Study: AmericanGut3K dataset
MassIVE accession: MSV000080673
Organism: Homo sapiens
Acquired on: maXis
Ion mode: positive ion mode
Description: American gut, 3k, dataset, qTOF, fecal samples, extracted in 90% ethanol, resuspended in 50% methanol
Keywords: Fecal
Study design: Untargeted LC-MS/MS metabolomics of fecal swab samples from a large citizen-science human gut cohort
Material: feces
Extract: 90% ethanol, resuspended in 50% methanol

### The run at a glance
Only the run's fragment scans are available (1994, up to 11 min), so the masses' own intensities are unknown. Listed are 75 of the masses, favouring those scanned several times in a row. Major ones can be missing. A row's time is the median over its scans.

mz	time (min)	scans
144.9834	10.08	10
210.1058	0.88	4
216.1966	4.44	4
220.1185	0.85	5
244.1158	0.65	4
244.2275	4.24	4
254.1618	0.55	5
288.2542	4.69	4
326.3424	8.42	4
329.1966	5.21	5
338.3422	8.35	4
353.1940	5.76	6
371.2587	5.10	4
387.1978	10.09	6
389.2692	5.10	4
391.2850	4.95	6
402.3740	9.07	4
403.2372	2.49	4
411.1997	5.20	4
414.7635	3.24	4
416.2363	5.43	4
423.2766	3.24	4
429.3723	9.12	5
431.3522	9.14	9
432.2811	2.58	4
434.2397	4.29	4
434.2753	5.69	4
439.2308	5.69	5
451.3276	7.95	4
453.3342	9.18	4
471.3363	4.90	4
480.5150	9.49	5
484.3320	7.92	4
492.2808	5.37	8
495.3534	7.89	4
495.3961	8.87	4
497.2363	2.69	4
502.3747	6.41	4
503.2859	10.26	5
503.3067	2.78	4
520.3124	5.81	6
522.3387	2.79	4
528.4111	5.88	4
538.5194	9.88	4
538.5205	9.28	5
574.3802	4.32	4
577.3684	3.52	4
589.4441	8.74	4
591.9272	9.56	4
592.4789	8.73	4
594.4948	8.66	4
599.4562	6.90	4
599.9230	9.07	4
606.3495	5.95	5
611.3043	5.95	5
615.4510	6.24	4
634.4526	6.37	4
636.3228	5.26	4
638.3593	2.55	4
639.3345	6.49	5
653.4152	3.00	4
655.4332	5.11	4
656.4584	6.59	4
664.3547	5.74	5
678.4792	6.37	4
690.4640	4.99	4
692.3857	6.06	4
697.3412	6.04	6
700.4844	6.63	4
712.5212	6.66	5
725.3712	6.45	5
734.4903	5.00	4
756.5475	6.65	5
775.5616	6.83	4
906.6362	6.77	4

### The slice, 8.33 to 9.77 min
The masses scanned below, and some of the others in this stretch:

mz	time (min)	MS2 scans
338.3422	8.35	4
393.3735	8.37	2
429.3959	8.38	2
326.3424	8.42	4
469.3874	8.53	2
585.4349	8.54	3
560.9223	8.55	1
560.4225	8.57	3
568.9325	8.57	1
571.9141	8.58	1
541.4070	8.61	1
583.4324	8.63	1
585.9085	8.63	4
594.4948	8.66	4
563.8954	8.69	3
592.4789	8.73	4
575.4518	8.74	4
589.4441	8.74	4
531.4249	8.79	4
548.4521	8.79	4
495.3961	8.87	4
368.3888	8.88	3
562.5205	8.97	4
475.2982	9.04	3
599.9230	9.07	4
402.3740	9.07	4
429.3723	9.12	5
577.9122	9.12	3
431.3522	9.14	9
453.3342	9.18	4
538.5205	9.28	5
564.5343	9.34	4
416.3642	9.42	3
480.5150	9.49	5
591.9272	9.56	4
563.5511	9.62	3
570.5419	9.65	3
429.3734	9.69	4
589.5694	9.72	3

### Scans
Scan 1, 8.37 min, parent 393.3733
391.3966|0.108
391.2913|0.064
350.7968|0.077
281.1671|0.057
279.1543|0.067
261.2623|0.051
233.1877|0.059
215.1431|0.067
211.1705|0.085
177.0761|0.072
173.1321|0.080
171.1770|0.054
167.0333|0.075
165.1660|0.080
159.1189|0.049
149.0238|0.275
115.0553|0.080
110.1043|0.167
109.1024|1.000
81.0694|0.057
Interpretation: Tentative composition C26H49O2+.

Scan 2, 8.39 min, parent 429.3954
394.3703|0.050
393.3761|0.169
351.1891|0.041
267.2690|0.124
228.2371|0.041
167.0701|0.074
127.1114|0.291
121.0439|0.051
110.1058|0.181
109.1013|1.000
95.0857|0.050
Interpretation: Composition C26H53O4+; not identified further. This scan alone may not settle the call. Confidence 0.91.
Annotated peaks:
- 267.2690 C18H35O+ (C8H18O3 lost)
- 127.1114 C8H15O+
- 109.1013 C8H13+
- 95.0857 C7H11+

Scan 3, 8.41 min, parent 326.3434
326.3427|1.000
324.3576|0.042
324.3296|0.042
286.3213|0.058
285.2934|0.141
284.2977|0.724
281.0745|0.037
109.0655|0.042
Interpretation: Tentative composition C21H44NO+. This scan alone may not settle the call.

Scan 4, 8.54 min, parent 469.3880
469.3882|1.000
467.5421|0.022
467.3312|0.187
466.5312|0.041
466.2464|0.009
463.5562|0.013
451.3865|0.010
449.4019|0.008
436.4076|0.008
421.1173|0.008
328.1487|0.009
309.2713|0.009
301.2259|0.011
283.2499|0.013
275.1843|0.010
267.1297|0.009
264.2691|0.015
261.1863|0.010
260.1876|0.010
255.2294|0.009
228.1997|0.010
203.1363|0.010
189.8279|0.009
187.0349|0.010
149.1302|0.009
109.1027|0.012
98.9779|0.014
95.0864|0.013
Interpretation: Tentative composition C26H54NaO5+. Another ion of the same compound would help confirm this.

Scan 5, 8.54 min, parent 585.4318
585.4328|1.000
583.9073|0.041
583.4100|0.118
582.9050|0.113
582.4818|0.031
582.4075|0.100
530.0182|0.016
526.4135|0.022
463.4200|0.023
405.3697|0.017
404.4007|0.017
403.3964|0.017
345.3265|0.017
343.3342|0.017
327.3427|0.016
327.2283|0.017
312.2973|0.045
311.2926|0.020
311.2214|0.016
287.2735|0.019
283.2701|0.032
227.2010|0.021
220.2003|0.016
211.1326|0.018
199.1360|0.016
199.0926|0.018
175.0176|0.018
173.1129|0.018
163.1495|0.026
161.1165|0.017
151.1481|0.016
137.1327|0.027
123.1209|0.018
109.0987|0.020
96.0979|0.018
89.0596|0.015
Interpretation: Tentative composition C33H61O8+. This scan alone may not settle the call.

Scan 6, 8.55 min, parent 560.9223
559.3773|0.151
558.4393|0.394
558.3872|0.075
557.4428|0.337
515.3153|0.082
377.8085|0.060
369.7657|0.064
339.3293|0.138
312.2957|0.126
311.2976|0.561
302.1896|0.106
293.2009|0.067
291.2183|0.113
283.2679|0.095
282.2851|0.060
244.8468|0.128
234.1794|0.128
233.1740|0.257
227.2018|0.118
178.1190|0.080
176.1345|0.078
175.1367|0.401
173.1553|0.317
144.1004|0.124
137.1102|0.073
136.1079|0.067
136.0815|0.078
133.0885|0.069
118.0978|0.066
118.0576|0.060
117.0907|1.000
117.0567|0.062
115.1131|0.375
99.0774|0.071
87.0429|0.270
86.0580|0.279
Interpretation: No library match. No confident formula. Fragments with one fitting formula: 118.0978 C4H12N3O+, 87.0429 C4H7O2+.

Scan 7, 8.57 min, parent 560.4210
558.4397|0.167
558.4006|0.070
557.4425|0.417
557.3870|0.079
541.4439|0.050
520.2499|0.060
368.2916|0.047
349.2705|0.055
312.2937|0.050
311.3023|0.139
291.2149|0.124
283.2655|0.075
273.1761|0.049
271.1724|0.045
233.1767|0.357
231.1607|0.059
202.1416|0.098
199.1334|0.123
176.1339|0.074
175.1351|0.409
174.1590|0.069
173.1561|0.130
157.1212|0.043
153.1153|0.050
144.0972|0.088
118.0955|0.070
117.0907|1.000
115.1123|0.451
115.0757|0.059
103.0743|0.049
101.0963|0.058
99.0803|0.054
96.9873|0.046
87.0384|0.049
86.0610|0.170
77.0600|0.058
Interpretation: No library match. No confident formula. Fragments with one fitting formula: 174.1590 C8H20N3O+, 115.1123 C7H15O+, 115.0757 C6H11O2+, 101.0963 C6H13O+, 77.0600 C3H9O2+.

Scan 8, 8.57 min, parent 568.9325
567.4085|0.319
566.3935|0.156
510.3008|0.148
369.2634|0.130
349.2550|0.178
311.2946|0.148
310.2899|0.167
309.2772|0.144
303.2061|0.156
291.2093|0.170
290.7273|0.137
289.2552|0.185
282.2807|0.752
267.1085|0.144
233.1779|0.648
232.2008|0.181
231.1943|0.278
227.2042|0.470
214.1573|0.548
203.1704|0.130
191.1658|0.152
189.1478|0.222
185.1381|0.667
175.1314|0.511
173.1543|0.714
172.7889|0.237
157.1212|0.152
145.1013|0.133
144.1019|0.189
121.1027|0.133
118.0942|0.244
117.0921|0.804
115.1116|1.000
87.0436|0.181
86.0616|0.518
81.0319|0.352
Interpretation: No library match. No confident formula. Fragments with one fitting formula: 173.1543 C10H21O2+, 145.1013 C11H13+, 144.1019 C7H14NO2+, 87.0436 C4H7O2+.

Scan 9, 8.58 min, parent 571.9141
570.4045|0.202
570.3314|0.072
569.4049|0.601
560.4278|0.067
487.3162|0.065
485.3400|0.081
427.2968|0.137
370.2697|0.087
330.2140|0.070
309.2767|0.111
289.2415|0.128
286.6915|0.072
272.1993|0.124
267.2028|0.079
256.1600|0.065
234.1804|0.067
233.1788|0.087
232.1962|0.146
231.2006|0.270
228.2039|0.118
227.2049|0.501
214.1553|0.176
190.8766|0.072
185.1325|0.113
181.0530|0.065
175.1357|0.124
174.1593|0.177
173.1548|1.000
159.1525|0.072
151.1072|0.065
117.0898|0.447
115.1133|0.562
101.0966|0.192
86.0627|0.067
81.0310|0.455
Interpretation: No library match. No confident formula. Fragments with one fitting formula: 151.1072 C5H15N2O3+, 101.0966 C6H13O+.

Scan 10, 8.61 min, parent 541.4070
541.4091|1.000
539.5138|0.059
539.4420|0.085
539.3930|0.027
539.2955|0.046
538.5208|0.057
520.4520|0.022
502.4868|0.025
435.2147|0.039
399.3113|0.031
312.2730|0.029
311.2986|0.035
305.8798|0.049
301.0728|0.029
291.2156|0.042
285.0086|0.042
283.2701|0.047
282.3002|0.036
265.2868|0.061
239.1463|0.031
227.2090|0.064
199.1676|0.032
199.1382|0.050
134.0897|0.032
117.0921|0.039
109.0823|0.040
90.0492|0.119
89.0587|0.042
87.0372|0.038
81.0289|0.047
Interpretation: Tentative composition C29H58NaO7+. Another ion of the same compound would help confirm this.

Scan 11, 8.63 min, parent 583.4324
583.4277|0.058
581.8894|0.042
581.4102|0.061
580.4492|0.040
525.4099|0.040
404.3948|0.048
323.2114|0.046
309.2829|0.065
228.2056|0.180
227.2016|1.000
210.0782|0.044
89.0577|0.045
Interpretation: Tentative composition C32H64KO6+. This scan alone may not settle the call.

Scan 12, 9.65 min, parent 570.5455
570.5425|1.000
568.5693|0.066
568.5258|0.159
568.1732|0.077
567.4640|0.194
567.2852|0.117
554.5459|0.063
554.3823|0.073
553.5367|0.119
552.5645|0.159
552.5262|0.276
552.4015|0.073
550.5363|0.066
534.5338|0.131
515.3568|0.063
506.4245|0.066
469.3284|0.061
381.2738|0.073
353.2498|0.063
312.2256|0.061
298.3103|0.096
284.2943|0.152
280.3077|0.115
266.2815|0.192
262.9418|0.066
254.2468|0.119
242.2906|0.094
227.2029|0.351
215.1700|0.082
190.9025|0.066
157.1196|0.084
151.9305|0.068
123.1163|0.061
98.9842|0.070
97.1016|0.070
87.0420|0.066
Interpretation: Composition C35H72NO4+; not identified further. This scan alone may not settle the call.

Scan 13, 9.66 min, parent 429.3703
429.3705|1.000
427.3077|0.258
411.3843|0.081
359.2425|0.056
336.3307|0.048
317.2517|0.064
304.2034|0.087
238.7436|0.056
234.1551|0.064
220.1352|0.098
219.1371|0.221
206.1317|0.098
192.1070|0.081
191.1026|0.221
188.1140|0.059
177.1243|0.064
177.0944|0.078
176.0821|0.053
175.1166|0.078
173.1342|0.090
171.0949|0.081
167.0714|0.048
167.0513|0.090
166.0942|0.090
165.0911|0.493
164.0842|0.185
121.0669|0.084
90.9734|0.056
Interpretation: Composition C29H49O2+; not identified further. This scan alone may not settle the call.

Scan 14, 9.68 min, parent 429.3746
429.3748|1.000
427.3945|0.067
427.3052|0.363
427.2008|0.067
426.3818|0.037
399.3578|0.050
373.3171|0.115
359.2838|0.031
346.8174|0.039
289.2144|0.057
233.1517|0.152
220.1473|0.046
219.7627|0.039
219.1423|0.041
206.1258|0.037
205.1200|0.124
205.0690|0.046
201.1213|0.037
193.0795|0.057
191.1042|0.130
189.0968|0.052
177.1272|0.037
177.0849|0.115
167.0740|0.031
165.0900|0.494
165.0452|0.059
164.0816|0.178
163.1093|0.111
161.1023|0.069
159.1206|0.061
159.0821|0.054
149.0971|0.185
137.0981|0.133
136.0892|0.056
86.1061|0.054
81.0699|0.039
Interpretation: Composition C29H49O2+; not identified further. This scan alone may not settle the call.

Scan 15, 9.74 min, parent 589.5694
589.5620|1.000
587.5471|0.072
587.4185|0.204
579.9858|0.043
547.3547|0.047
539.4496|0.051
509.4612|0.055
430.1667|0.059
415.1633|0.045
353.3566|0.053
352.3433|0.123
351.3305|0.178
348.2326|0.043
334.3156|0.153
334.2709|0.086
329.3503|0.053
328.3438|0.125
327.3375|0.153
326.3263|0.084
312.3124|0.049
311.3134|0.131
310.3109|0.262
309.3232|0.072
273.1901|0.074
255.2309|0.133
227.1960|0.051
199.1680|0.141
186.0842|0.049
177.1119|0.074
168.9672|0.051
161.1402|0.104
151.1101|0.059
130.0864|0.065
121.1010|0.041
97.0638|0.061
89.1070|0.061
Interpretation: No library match. No confident formula. Fragments with one fitting formula: 161.1402 C6H17N4O+, 130.0864 C6H12NO2+, 121.1010 C9H13+, 89.1070 C4H13N2+.

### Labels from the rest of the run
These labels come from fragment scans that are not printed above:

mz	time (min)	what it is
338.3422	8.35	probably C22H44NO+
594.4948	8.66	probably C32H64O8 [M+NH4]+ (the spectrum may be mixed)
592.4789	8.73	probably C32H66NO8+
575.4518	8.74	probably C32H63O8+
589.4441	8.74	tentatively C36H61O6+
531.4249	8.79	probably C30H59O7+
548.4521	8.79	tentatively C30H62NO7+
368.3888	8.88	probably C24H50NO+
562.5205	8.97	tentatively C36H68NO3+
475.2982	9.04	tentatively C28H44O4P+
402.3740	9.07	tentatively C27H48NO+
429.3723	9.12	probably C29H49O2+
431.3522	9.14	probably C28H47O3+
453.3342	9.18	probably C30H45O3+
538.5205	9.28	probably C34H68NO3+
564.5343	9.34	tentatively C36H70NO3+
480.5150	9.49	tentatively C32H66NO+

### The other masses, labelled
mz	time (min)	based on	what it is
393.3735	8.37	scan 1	tentatively C26H49O2+
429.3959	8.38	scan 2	probably C26H53O4+
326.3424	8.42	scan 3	tentatively C21H44NO+
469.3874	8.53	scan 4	tentatively C26H54NaO5+
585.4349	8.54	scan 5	tentatively C33H61O8+
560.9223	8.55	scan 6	unknown
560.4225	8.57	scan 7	unknown
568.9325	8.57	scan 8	unknown
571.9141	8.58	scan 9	unknown
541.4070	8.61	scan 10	tentatively C29H58NaO7+
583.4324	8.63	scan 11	tentatively C32H64KO6+
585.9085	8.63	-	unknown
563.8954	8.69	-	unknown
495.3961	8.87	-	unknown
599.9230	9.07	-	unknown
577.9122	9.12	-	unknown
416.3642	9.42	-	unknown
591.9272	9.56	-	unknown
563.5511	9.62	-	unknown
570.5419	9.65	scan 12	probably C35H72NO4+
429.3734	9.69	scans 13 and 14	probably C29H49O2+
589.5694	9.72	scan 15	unknown